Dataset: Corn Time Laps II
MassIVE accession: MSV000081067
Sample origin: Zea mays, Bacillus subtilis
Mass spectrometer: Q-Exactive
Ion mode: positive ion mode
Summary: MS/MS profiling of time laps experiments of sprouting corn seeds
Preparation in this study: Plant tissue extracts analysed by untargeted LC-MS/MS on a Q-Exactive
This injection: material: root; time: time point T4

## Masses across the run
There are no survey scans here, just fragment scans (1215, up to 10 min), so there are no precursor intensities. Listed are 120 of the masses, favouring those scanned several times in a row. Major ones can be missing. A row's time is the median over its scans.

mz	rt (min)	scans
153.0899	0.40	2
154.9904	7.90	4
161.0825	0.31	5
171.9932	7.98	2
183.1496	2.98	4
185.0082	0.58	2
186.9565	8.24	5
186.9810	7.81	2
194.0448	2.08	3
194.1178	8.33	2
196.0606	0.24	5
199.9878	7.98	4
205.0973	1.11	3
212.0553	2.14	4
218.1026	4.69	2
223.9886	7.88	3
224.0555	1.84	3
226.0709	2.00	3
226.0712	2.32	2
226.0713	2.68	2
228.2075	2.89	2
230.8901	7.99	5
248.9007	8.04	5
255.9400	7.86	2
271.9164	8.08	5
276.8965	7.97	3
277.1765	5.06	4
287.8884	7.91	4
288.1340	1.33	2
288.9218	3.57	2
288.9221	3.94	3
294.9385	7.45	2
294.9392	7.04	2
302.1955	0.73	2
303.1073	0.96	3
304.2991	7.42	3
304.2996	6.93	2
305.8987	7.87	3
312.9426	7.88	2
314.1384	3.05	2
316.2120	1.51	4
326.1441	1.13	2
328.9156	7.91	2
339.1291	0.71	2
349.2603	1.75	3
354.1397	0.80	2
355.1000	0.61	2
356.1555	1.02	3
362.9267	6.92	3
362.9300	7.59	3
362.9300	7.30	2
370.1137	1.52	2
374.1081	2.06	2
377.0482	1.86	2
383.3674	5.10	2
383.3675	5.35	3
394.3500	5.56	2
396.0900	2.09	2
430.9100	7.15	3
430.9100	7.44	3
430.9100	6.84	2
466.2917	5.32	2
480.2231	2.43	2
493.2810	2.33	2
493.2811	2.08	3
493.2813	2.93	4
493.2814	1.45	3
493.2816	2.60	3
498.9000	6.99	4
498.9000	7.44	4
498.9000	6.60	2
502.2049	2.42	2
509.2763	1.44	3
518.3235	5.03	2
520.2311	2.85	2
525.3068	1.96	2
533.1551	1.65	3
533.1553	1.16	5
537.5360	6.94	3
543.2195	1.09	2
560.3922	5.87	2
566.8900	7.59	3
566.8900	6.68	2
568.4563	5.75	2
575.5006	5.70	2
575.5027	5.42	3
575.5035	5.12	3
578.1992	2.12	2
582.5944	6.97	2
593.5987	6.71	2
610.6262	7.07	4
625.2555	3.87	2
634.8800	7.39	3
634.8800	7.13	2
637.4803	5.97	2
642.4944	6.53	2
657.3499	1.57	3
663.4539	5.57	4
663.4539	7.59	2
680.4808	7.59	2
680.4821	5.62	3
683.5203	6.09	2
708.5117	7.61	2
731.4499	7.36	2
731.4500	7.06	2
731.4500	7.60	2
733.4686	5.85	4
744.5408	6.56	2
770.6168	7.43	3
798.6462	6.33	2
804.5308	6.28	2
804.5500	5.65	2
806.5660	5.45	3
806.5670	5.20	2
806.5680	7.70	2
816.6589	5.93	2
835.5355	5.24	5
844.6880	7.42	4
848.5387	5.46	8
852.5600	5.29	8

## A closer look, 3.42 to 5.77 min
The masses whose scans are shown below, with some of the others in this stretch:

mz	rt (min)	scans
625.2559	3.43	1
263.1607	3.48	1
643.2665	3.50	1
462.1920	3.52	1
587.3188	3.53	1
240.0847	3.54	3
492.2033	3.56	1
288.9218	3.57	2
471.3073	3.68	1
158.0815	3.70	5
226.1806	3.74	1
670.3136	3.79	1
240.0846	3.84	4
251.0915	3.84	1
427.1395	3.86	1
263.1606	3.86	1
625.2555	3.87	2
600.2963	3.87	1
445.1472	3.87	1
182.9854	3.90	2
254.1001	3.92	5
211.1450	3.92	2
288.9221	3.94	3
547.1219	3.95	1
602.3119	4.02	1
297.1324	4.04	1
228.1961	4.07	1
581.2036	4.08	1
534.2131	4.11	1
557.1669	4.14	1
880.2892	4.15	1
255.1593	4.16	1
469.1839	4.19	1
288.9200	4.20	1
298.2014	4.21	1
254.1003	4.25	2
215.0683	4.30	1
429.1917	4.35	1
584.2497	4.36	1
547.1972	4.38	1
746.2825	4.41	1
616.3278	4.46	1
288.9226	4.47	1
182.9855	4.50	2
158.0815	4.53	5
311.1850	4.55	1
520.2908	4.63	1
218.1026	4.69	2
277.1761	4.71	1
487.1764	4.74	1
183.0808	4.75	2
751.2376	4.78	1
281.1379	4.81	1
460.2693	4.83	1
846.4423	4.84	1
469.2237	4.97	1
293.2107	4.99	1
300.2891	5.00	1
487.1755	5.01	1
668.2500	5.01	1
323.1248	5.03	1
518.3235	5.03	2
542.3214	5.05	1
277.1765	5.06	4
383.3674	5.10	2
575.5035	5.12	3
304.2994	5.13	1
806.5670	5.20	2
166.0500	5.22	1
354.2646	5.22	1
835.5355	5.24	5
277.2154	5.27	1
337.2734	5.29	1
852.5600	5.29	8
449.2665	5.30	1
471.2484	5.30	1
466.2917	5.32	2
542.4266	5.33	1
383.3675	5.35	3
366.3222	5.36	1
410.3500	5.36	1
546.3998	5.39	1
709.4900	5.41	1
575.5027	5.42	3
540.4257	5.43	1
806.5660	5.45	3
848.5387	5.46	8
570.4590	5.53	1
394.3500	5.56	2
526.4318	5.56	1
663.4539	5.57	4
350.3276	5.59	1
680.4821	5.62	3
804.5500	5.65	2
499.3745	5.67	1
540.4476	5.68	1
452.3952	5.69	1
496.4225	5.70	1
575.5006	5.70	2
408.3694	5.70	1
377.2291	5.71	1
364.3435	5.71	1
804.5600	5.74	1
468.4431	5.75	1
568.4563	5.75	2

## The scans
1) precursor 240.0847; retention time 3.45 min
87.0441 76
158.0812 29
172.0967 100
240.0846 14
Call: Formula candidates: C9H15NNaO5+ 0.16. Low-mass fragments fit 172.0967 C8H14NO3+, 158.0812 C7H12NO3+, 87.0441 C4H7O2+.

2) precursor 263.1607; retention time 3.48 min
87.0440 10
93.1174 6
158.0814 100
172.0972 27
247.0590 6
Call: Best ion formula, uncertain: C11H23N2O5+. (p = 0.80).
Annotated peaks: m/z 87.0440 C4H7O2+ | m/z 158.0814 C7H12NO3+ | m/z 172.0972 C8H14NO3+ (C3H9NO2 lost)
Candidates, with the chance of each: NCCOCCOCCNC(=O)CCCC(=O)O as [M+H]+: 0.06 | 2-(butanoylamino)-5-ethoxy-5-oxopentanoic acid, CCCC(=O)NC(CCC(=O)OCC)C(=O)O as [M+NH4]+: 0.06 | other: 0.88

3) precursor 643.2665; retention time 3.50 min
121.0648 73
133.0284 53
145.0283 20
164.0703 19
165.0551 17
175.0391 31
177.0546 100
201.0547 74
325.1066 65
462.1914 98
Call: Tentatively Cannabisin E, COc1cc(C(O)C(Oc2ccc(C=CC(=O)NCCc3ccc(O)cc3)cc2OC)C(=O)NCCc2ccc(O)cc2)ccc1O (C36H38N2O9, [M+H]+). (p = 0.60).
Annotated peaks: m/z 121.0648 C8H9O+ | m/z 133.0284 C8H5O2+ | m/z 145.0283 C9H5O2+ | m/z 164.0703 C9H10NO2+ | m/z 165.0551 C9H9O3+ | m/z 175.0391 C10H7O3+ | m/z 177.0546 C10H9O3+ | m/z 201.0547 C12H9O3+ | m/z 325.1066 C19H17O5+ | m/z 462.1914 C27H28NO6+
Candidates for C36H38N2O9 [M+H]+, with the chance of each: Cannabisin E, COc1cc(C(O)C(Oc2ccc(C=CC(=O)NCCc3ccc(O)cc3)cc2OC)C(=O)NCCc2ccc(O)cc2)ccc1O: 0.60 | COc1cc(C=CC(=O)NCCc2ccc(O)cc2)cc(OC(C(=O)NCCc2ccc(O)cc2)C(O)c2ccc(O)c(OC)c2)c1: 0.11 | other: 0.29

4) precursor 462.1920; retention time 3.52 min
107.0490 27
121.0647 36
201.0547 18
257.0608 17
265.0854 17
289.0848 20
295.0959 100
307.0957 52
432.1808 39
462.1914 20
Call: Likely formula C27H27NO6 ([M+H]+, ion C27H28NO6+). (p = 0.93). Class: 2-arylbenzofuran flavonoids.
Annotated peaks: m/z 107.0490 C7H7O+ | m/z 121.0647 C8H9O+ | m/z 201.0547 C12H9O3+ | m/z 265.0854 C17H13O3+ | m/z 295.0959 C18H15O4+ | m/z 307.0957 C19H15O4+ | m/z 432.1808 C26H26NO5+ (CH2O lost) | m/z 462.1914 precursor
Candidates for C27H27NO6 [M+H]+, with the chance of each: COc1cc(C=CC(=O)NCCc2ccc(O)cc2)cc2c1OC(c1ccc(O)cc1)C2CO (in silico): 0.15 | other: 0.85

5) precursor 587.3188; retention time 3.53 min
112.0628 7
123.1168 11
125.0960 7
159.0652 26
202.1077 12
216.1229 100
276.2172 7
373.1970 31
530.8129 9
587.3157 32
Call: Formula candidates: C28H47N2O11+ 0.16. Low-mass fragments fit 159.0652 C7H11O4+, 125.0960 C8H13O+, 123.1168 C9H15+.

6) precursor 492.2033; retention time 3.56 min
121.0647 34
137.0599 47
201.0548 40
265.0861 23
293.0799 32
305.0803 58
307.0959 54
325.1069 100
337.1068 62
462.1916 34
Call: Tentatively COc1cc(C2Oc3c(OC)cc(C=CC(=O)NCCc4ccc(O)cc4)cc3C2CO)ccc1O (C28H29NO7, [M+H]+). (p = 0.55). Class: 2-arylbenzofuran flavonoids.
Annotated peaks: m/z 121.0647 C8H9O+ | m/z 137.0599 C8H9O2+ | m/z 201.0548 C12H9O3+ | m/z 265.0861 C17H13O3+ | m/z 293.0799 C18H13O4+ | m/z 305.0803 C19H13O4+ | m/z 307.0959 C19H15O4+ | m/z 325.1069 C19H17O5+ | m/z 337.1068 C20H17O5+ | m/z 462.1916 C27H28NO6+ (CH2O lost)
Candidates for C28H29NO7 [M+H]+, with the chance of each: COc1cc(C2Oc3c(OC)cc(C=CC(=O)NCCc4ccc(O)cc4)cc3C2CO)ccc1O: 0.55 | other: 0.45

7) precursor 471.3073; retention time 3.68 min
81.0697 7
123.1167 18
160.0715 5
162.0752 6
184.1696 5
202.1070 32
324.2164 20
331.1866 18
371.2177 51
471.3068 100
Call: Best ion formula, uncertain: C24H43N2O7+. (p = 0.78).
Annotated peaks: m/z 81.0697 C6H9+ | m/z 123.1167 C9H15+ | m/z 162.0752 C6H12NO4+ | m/z 184.1696 C11H22NO+ | m/z 202.1070 C9H16NO4+ | m/z 324.2164 C18H30NO4+ | m/z 331.1866 C15H27N2O6+ | m/z 371.2177 C18H31N2O6+ | m/z 471.3068 precursor

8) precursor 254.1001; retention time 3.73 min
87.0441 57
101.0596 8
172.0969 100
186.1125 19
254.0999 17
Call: Tentatively 2-[acetyl(2-acetyloxyethyl)amino]ethyl acetate, CC(=O)OCCN(CCOC(C)=O)C(C)=O (C10H17NO5, [M+Na]+). (p = 0.65). Class: Carboxylic acids and derivatives.
Annotated peaks: m/z 87.0441 C4H7O2+ | m/z 101.0596 C5H9O2+ | m/z 172.0969 C8H14NO3+ (C2H3NaO2 lost) | m/z 186.1125 C9H16NO3+ (CHNaO2 lost) | m/z 254.0999 precursor
Candidates for C10H17NO5 [M+Na]+, with the chance of each: 2-[acetyl(2-acetyloxyethyl)amino]ethyl acetate, CC(=O)OCCN(CCOC(C)=O)C(C)=O: 0.65 | other: 0.35

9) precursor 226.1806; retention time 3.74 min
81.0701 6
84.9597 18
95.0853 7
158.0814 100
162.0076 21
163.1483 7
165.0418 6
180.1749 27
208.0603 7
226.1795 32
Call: Ion formula C13H24NO2+; adduct and structure open. This scan alone may not settle the call. Much of the strong signal is not assigned to this ion.

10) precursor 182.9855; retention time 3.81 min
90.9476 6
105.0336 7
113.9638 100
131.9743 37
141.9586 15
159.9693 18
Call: Likely inorganic or metal-containing ion. (p = 0.80)

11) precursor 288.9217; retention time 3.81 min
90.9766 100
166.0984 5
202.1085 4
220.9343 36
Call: Likely inorganic or metal-containing ion. (p = 0.80)

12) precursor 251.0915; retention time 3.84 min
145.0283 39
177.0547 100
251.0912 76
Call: Ion formula C13H15O5+; adduct and structure open. (p = 0.98).
Annotated peaks: m/z 145.0283 C9H5O2+ | m/z 177.0547 C10H9O3+ (C3H6O2 lost) | m/z 251.0912 precursor

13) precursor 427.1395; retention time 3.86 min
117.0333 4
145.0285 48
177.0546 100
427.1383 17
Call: Best ion formula, uncertain: C23H23O8+. (p = 0.84).
Annotated peaks: m/z 117.0333 C8H5O+ | m/z 145.0285 C9H5O2+ | m/z 177.0546 C10H9O3+ | m/z 427.1383 precursor
Candidates, with the chance of each: Diferuloyl glycerol, COc1cc(C=CC(=O)OCC(O)COC(=O)C=Cc2ccc(O)c(OC)c2)ccc1O as [M+H-H2O]+: 0.24 | COc1cc(C=CC(=O)C(CC(=O)O)=C(O)C=Cc2ccc(O)c(OC)c2)ccc1O as [M+H]+: 0.05 | 1,2-diferuloyl-glycerol, COc1cc(C=CC(=O)OCC(CO)OC(=O)C=Cc2ccc(O)c(OC)c2)ccc1O as [M+H-H2O]+: 0.04 | other: 0.67

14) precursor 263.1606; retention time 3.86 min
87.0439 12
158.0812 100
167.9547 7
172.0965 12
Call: Best ion formula, uncertain: C11H23N2O5+. (p = 0.80).
Annotated peaks: m/z 87.0439 C4H7O2+ | m/z 158.0812 C7H12NO3+ | m/z 172.0965 C8H14NO3+ (C3H9NO2 lost)
Candidates, with the chance of each: NCCOCCOCCNC(=O)CCCC(=O)O as [M+H]+: 0.06 | 2-(butanoylamino)-5-ethoxy-5-oxopentanoic acid, CCCC(=O)NC(CCC(=O)OCC)C(=O)O as [M+NH4]+: 0.06 | other: 0.88

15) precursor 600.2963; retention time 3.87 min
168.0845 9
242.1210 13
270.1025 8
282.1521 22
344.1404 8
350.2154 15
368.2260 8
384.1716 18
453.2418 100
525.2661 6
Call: Best ion formula, uncertain: C28H46N3O9S+. This scan alone may not settle the call. (p = 0.59).
Annotated peaks: m/z 168.0845 C9H14NS+ | m/z 242.1210 C12H20NO2S+ | m/z 270.1025 C18H12N3+ | m/z 282.1521 C15H24NO2S+ | m/z 350.2154 C20H32NO2S+ | m/z 368.2260 C20H34NO3S+ | m/z 384.1716 C18H28N2O5S+• | m/z 453.2418 C23H37N2O5S+

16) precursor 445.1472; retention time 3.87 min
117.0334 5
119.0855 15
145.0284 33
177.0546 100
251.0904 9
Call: Tentatively Diferuloyl glycerol, COc1cc(C=CC(=O)OCC(O)COC(=O)C=Cc2ccc(O)c(OC)c2)ccc1O (C23H24O9, [M+H]+). (p = 0.60). Class: Cinnamic acids and derivatives.
Annotated peaks: m/z 117.0334 C8H5O+ | m/z 119.0855 C9H11+ | m/z 145.0284 C9H5O2+ | m/z 177.0546 C10H9O3+
Candidates for C23H24O9 [M+H]+, with the chance of each: Diferuloyl glycerol, COc1cc(C=CC(=O)OCC(O)COC(=O)C=Cc2ccc(O)c(OC)c2)ccc1O: 0.60 | 1,2-diferuloyl-glycerol, COc1cc(C=CC(=O)OCC(CO)OC(=O)C=Cc2ccc(O)c(OC)c2)ccc1O: 0.26 | other: 0.14

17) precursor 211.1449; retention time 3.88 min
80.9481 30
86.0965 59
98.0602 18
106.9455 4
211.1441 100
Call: Tentatively Cyclo(proline-leucine), CC(C)CC1NC(=O)C2CCCN2C1=O or a related isomer (C11H18N2O2, [M+H]+). (p = 0.52). Class: Carboxylic acids and derivatives.
Annotated peaks: m/z 86.0965 C5H12N+ | m/z 98.0602 C5H8NO+ | m/z 211.1441 precursor
Candidates for C11H18N2O2 [M+H]+, with the chance of each: Cyclo(proline-leucine), CC(C)CC1NC(=O)C2CCCN2C1=O: 0.43 | other: 0.57

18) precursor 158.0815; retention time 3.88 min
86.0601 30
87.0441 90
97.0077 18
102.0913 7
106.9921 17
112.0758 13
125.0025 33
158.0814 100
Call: Best ion formula, uncertain: C7H12NO3+. (p = 0.76).
Annotated peaks: m/z 86.0601 C4H8NO+ (C3H4O2 lost) | m/z 87.0441 C4H7O2+ (C3H5NO lost) | m/z 102.0913 C5H12NO+ (C2O2 lost) | m/z 112.0758 C6H10NO+ (CH2O2 lost) | m/z 158.0814 precursor

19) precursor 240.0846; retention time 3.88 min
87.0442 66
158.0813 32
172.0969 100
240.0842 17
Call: Likely formula C9H15NO5 ([M+Na]+, ion C9H15NNaO5+). (p = 0.87). Class: Carboxylic acids and derivatives. Another ion of the same compound would help confirm this.
Annotated peaks: m/z 87.0442 C4H7O2+ | m/z 158.0813 C7H12NO3+ (C2H3NaO2 lost) | m/z 172.0969 C8H14NO3+ (CHNaO2 lost) | m/z 240.0842 precursor

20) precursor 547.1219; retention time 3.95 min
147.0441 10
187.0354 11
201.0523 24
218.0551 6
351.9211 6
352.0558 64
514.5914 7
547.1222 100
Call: Likely formula C27H24O11 ([M+Na]+, ion C27H24NaO11+). This scan alone may not settle the call. (p = 0.90).
Annotated peaks: m/z 147.0441 C9H7O2+ | m/z 201.0523 C10H10NaO3+ | m/z 352.0558 C17H13NaO7+• | m/z 547.1222 precursor

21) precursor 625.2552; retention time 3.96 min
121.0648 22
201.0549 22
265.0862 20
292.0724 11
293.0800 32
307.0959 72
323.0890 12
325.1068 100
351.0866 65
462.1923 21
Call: Tentatively Grossamide or its isomer, COc1cc(C2Oc3c(OC)cc(C=CC(=O)NCCc4ccc(O)cc4)cc3C2C(=O)NCCc2ccc(O)cc2)ccc1O (C36H36N2O8, [M+H]+). (p = 0.50). Class: 2-arylbenzofuran flavonoids.
Annotated peaks: m/z 121.0648 C8H9O+ | m/z 201.0549 C12H9O3+ | m/z 265.0862 C17H13O3+ | m/z 292.0724 C18H12O4+• | m/z 293.0800 C18H13O4+ | m/z 307.0959 C19H15O4+ | m/z 325.1068 C19H17O5+ | m/z 351.0866 C20H15O6+ | m/z 462.1923 C27H28NO6+
Candidates for C36H36N2O8 [M+H]+, with the chance of each: Grossamide or its isomer, COc1cc(C2Oc3c(OC)cc(C=CC(=O)NCCc4ccc(O)cc4)cc3C2C(=O)NCCc2ccc(O)cc2)ccc1O: 0.50 | COc1cc(C=C(Oc2ccc(C=CC(=O)NCCc3ccc(O)cc3)cc2OC)C(=O)NCCc2ccc(O)cc2)ccc1O: 0.03 | other: 0.47

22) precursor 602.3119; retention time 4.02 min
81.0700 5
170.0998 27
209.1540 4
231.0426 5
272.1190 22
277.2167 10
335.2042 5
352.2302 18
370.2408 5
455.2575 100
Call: Best ion formula, uncertain: C28H48N3O9S+. This scan alone may not settle the call. (p = 0.72).
Annotated peaks: m/z 81.0700 C6H9+ | m/z 170.0998 C9H16NS+ | m/z 209.1540 C13H21O2+ | m/z 272.1190 C18H14N3+ | m/z 277.2167 C18H29O2+ | m/z 335.2042 C20H31O2S+ | m/z 352.2302 C20H34NO2S+ | m/z 370.2408 C20H36NO3S+ | m/z 455.2575 C23H39N2O5S+

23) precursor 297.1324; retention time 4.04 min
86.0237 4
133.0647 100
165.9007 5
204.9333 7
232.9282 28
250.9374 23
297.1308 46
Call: Likely formula C15H20O6 ([M+H]+, ion C15H21O6+). (p = 0.84).
Annotated peaks: m/z 133.0647 C9H9O+ | m/z 297.1308 precursor

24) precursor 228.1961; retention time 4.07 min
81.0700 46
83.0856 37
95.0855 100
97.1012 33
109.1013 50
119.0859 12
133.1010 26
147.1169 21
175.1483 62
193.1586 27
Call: Ion formula C13H26NO2+; adduct and structure open. (p = 1.00). Class: Fatty Acyls.
Annotated peaks: m/z 81.0700 C6H9+ | m/z 83.0856 C6H11+ | m/z 95.0855 C7H11+ | m/z 97.1012 C7H13+ | m/z 109.1013 C8H13+ | m/z 119.0859 C9H11+ | m/z 133.1010 C10H13+ | m/z 147.1169 C11H15+ | m/z 175.1483 C13H19+ (2 H2O + NH3 lost) | m/z 193.1586 C13H21O+ (H2O + NH3 lost)

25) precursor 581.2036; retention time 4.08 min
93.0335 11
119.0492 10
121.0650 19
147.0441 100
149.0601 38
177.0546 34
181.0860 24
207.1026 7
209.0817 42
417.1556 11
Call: Best ion formula, uncertain: C31H33O11+. (p = 0.51).
Annotated peaks: m/z 93.0335 C6H5O+ | m/z 119.0492 C8H7O+ | m/z 121.0650 C8H9O+ | m/z 147.0441 C9H7O2+ | m/z 149.0601 C9H9O2+ | m/z 177.0546 C10H9O3+ | m/z 181.0860 C10H13O3+ | m/z 207.1026 C12H15O3+ | m/z 209.0817 C11H13O4+ | m/z 417.1556 C22H25O8+

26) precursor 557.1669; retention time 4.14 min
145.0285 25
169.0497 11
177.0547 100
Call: Ion formula C28H29O12+; adduct and structure open. (p = 0.91). Class: Cinnamic acids and derivatives.
Annotated peaks: m/z 145.0285 C9H5O2+ | m/z 169.0497 C8H9O4+ | m/z 177.0547 C10H9O3+

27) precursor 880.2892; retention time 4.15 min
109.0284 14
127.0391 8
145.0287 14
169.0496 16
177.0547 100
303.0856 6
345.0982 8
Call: Tentatively COc1cc(C=CC(=O)OCC2OC(COC(C)=O)(OC3OC(COC(C)=O)C(O)C(OC(C)=O)C3OC(C)=O)C(OC(=O)C=Cc3ccc(O)c(OC)c3)C2O)ccc1O or a related isomer (C40H46O21, [M+NH4]+). (p = 0.53). Class: Carboxylic acids and derivatives.
Annotated peaks: m/z 109.0284 C6H5O2+ | m/z 127.0391 C6H7O3+ | m/z 145.0287 C9H5O2+ | m/z 169.0496 C8H9O4+ | m/z 177.0547 C10H9O3+ | m/z 303.0856 C16H15O6+ | m/z 345.0982 C18H17O7+

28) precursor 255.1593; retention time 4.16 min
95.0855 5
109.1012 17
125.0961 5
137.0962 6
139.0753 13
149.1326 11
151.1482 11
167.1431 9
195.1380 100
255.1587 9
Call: Ion formula C14H23O4+; adduct and structure open. (p = 0.99).
Annotated peaks: m/z 95.0855 C7H11+ | m/z 109.1012 C8H13+ | m/z 125.0961 C8H13O+ | m/z 137.0962 C9H13O+ | m/z 139.0753 C8H11O2+ | m/z 149.1326 C11H17+ | m/z 151.1482 C11H19+ | m/z 167.1431 C11H19O+ (C3H4O3 lost) | m/z 195.1380 C12H19O2+ (C2H4O2 lost) | m/z 255.1587 precursor

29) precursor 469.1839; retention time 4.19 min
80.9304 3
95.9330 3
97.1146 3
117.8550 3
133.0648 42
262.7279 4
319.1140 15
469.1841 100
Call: Best ion formula, uncertain: C24H30NaO8+. (p = 0.86).
Annotated peaks: m/z 133.0648 C9H9O+ | m/z 469.1841 precursor

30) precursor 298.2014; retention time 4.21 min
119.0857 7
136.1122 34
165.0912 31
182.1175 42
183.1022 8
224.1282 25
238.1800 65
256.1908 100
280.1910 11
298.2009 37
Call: Best ion formula, uncertain: C16H28NO4+. (p = 0.81).
Annotated peaks: m/z 119.0857 C9H11+ | m/z 136.1122 C9H14N+ | m/z 165.0912 C10H13O2+ | m/z 182.1175 C10H16NO2+ | m/z 183.1022 C10H15O3+ | m/z 224.1282 C12H18NO3+ (C4H10O lost) | m/z 238.1800 C14H24NO2+ (C2H4O2 lost) | m/z 256.1908 C14H26NO3+ (C2H2O lost) | m/z 280.1910 C16H26NO3+ (H2O lost) | m/z 298.2009 precursor

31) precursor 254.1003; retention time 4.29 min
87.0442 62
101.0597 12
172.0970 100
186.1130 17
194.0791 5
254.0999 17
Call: Tentatively 2-[acetyl(2-acetyloxyethyl)amino]ethyl acetate, CC(=O)OCCN(CCOC(C)=O)C(C)=O (C10H17NO5, [M+Na]+). (p = 0.65). Class: Carboxylic acids and derivatives.
Annotated peaks: m/z 87.0442 C4H7O2+ | m/z 101.0597 C5H9O2+ | m/z 172.0970 C8H14NO3+ (C2H3NaO2 lost) | m/z 186.1130 C9H16NO3+ (CHNaO2 lost) | m/z 194.0791 C8H13NNaO3+ (C2H4O2 lost) | m/z 254.0999 precursor
Candidates for C10H17NO5 [M+Na]+, with the chance of each: 2-[acetyl(2-acetyloxyethyl)amino]ethyl acetate, CC(=O)OCCN(CCOC(C)=O)C(C)=O: 0.65 | other: 0.35

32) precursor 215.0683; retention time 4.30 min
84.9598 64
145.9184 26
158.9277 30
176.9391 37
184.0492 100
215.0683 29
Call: Best ion formula, uncertain: C11H12NaO3+.

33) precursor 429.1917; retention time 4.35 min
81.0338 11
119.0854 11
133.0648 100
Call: Best ion formula, uncertain: C24H29O7+. (p = 0.88).
Annotated peaks: m/z 81.0338 C5H5O+ | m/z 119.0854 C9H11+ | m/z 133.0648 C9H9O+

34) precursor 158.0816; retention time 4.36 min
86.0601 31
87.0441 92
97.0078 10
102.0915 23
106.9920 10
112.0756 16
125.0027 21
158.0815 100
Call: Best ion formula, uncertain: C7H12NO3+. (p = 0.76).
Annotated peaks: m/z 86.0601 C4H8NO+ (C3H4O2 lost) | m/z 87.0441 C4H7O2+ (C3H5NO lost) | m/z 102.0915 C5H12NO+ (C2O2 lost) | m/z 112.0756 C6H10NO+ (CH2O2 lost) | m/z 158.0815 precursor

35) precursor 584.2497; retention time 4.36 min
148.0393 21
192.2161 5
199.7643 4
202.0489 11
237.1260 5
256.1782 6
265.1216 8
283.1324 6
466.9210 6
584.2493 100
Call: Ion formula C31H38NO10+; adduct and structure open. This scan alone may not settle the call.

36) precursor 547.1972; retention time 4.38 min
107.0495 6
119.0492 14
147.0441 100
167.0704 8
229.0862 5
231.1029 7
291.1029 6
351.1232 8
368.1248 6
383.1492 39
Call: Likely formula C31H30O9 ([M+H]+, ion C31H31O9+). (p = 0.74).
Annotated peaks: m/z 107.0495 C7H7O+ | m/z 119.0492 C8H7O+ | m/z 147.0441 C9H7O2+ | m/z 167.0704 C9H11O3+ | m/z 229.0862 C14H13O3+ | m/z 291.1029 C19H15O3+ | m/z 351.1232 C21H19O5+ | m/z 383.1492 C22H23O6+

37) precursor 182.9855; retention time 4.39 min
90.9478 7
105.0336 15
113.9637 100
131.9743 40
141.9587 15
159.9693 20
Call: Likely inorganic or metal-containing ion. (p = 0.80)

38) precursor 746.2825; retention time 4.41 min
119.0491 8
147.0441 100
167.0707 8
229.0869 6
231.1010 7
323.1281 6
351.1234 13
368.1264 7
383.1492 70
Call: Likely formula C40H40O13 ([M+NH4]+, ion C40H44NO13+). (p = 0.99).
Annotated peaks: m/z 119.0491 C8H7O+ | m/z 147.0441 C9H7O2+ | m/z 167.0707 C9H11O3+ | m/z 229.0869 C14H13O3+ | m/z 231.1010 C14H15O3+ | m/z 323.1281 C20H19O4+ | m/z 351.1234 C21H19O5+ | m/z 383.1492 C22H23O6+

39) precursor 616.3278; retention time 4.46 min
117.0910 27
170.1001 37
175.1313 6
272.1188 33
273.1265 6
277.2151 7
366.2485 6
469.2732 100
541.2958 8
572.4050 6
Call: Best ion formula, uncertain: C29H50N3O9S+. This scan alone may not settle the call. (p = 0.61).
Annotated peaks: m/z 117.0910 C6H13O2+ | m/z 170.1001 C9H16NS+ | m/z 272.1188 C18H14N3+ | m/z 366.2485 C17H36NO7+ | m/z 469.2732 C24H41N2O5S+ | m/z 541.2958 C27H45N2O7S+ (C2H5NO2 lost)

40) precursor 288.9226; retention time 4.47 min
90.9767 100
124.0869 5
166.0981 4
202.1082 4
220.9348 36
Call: Likely inorganic or metal-containing ion. (p = 0.80)

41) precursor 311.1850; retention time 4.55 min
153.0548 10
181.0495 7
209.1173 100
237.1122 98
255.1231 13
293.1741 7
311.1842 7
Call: Likely formula C17H26O5 ([M+H]+, ion C17H27O5+). (p = 0.83).
Annotated peaks: m/z 153.0548 C8H9O3+ | m/z 181.0495 C9H9O4+ | m/z 209.1173 C12H17O3+ | m/z 237.1122 C13H17O4+ (C4H10O lost) | m/z 255.1231 C13H19O5+ (C4H8 lost) | m/z 293.1741 C17H25O4+ (H2O lost) | m/z 311.1842 precursor

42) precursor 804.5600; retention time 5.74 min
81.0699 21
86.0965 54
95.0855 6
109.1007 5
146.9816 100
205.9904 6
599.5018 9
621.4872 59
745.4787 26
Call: Low-mass fragments fit 109.1007 C8H13+, 95.0855 C7H11+, 86.0965 C5H12N+, 81.0699 C6H9+.

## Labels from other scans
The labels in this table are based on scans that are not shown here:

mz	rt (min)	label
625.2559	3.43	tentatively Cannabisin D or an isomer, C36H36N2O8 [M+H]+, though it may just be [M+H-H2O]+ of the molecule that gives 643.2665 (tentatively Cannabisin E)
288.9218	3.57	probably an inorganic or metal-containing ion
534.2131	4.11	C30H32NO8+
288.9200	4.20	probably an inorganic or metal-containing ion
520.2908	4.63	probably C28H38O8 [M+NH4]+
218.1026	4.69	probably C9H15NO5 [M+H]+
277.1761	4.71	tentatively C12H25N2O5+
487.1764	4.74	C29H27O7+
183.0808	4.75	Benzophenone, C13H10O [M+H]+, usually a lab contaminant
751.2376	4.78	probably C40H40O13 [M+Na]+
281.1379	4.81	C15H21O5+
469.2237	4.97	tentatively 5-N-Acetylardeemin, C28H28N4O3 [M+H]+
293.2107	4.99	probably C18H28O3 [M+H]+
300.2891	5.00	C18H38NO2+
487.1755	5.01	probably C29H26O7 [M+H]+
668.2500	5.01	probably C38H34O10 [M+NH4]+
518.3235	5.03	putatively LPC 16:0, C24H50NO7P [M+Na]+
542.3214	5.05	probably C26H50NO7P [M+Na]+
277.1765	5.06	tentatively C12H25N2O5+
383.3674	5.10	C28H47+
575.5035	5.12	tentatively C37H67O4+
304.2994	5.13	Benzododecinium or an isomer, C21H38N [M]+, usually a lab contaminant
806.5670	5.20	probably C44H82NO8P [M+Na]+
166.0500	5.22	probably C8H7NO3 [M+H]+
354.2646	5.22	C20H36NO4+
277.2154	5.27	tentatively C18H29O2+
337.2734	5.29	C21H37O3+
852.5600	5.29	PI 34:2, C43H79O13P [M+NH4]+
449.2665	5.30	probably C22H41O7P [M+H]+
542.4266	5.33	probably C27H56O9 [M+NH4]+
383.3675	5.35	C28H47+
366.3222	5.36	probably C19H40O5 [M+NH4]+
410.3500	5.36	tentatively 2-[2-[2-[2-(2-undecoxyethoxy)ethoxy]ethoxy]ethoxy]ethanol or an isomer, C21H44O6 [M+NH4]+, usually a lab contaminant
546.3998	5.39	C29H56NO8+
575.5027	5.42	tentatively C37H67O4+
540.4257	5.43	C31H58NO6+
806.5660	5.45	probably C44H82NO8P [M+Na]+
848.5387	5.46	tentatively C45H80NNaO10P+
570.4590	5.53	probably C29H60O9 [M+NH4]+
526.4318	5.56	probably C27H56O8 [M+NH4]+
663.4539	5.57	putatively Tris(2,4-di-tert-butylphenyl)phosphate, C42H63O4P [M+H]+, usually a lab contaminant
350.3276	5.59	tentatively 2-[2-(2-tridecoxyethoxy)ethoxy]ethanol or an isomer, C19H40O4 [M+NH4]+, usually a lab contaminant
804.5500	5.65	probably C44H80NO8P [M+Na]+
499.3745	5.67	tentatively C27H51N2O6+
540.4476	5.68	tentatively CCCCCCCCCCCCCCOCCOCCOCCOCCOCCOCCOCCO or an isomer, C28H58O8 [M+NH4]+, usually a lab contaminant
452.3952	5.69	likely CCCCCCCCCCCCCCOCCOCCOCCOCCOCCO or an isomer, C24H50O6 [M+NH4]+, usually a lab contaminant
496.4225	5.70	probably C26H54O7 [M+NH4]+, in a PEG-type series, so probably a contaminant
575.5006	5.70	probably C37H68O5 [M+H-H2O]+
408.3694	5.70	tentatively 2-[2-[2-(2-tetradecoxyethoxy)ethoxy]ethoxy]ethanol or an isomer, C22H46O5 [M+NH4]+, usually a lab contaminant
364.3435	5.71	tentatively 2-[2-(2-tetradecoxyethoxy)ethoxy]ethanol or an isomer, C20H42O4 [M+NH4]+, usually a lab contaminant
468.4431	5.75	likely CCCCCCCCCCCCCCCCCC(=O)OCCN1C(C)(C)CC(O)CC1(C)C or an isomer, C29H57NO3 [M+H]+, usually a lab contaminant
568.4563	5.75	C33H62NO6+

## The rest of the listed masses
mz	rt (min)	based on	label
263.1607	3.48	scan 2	tentatively C11H23N2O5+
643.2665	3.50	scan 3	tentatively Cannabisin E, C36H38N2O9 [M+H]+
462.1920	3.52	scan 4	probably C27H27NO6 [M+H]+
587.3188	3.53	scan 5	not assigned
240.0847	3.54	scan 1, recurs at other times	not assigned (perhaps background, or a peak's tail)
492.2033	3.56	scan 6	tentatively COc1cc(C2Oc3c(OC)cc(C=CC(=O)NCCc4ccc(O)cc4)cc3C2CO)ccc1O, C28H29NO7 [M+H]+
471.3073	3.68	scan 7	tentatively C24H43N2O7+
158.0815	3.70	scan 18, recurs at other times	tentatively C7H12NO3+ (perhaps background, or a peak's tail)
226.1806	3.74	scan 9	probably C13H24NO2+ (the spectrum may be mixed)
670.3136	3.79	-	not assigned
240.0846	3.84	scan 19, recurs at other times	probably C9H15NO5 [M+Na]+ (perhaps background, or a peak's tail)
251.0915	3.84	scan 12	C13H15O5+
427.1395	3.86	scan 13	tentatively C23H23O8+
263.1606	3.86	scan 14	tentatively C11H23N2O5+
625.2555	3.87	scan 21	tentatively Grossamide or its isomer, C36H36N2O8 [M+H]+
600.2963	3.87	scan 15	tentatively C28H46N3O9S+
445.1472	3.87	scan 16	tentatively Diferuloyl glycerol, C23H24O9 [M+H]+
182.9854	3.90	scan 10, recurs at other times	probably an inorganic or metal-containing ion (perhaps background, or a peak's tail)
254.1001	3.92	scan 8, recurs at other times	tentatively 2-[acetyl(2-acetyloxyethyl)amino]ethyl acetate, C10H17NO5 [M+Na]+, usually a lab contaminant (perhaps background, or a peak's tail)
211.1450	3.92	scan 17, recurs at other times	tentatively Cyclo(proline-leucine) or an isomer, C11H18N2O2 [M+H]+ (perhaps background, or a peak's tail)
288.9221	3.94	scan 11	probably an inorganic or metal-containing ion
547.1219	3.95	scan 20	probably C27H24O11 [M+Na]+
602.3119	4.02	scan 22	tentatively C28H48N3O9S+
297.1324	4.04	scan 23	probably C15H20O6 [M+H]+
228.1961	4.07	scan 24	C13H26NO2+
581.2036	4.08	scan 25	tentatively C31H33O11+
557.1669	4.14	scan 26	C28H29O12+
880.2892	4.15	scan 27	tentatively COc1cc(C=CC(=O)OCC2OC(COC(C)=O)(OC3OC(COC(C)=O)C(O)C(OC(C)=O)C3OC(C)=O)C(OC(=O)C=Cc3ccc(O)c(OC)c3)C2O)ccc1O or an isomer, C40H46O21 [M+NH4]+
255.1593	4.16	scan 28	C14H23O4+
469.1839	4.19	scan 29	tentatively C24H30NaO8+
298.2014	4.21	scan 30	tentatively C16H28NO4+
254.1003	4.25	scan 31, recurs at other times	tentatively 2-[acetyl(2-acetyloxyethyl)amino]ethyl acetate, C10H17NO5 [M+Na]+, usually a lab contaminant (perhaps background, or a peak's tail)
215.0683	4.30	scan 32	tentatively C11H12NaO3+
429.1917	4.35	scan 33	tentatively C24H29O7+
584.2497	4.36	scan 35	probably C31H38NO10+
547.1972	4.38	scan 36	probably C31H30O9 [M+H]+
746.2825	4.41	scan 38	probably C40H40O13 [M+NH4]+
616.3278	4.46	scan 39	tentatively C29H50N3O9S+
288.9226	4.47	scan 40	probably an inorganic or metal-containing ion
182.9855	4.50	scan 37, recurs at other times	probably an inorganic or metal-containing ion (perhaps background, or a peak's tail)
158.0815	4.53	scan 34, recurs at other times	tentatively C7H12NO3+ (perhaps background, or a peak's tail)
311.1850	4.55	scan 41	probably C17H26O5 [M+H]+
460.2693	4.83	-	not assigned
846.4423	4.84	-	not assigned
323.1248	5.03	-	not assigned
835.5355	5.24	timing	probably [M+H]+ of the molecule that gives 852.5600 (PI 34:2)
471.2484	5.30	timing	probably [M+Na]+ of the molecule that gives 449.2665 (C22H41O7P)
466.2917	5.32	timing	probably [M+NH4]+ of the molecule that gives 449.2665 (C22H41O7P)
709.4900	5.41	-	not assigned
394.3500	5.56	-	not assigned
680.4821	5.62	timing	probably [M+NH4]+ of the molecule that gives 663.4539 (putatively Tris(2,4-di-tert-butylphenyl)phosphate), usually a lab contaminant
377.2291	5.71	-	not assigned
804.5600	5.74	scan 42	not assigned

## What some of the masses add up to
- At 5.29 min, 2 masses probably come from one molecule, PI 34:2 (C43H79O13P): 852.5600 [M+NH4]+ and 835.5355 [M+H]+.
- At 5.30 min, 3 masses probably come from one molecule, C22H41O7P: 449.2665 [M+H]+, 471.2484 [M+Na]+ and 466.2917 [M+NH4]+.
- At 5.57 min, 2 masses probably come from one molecule, putatively Tris(2,4-di-tert-butylphenyl)phosphate (C42H63O4P), usually a lab contaminant: 663.4539 [M+H]+ and 680.4821 [M+NH4]+.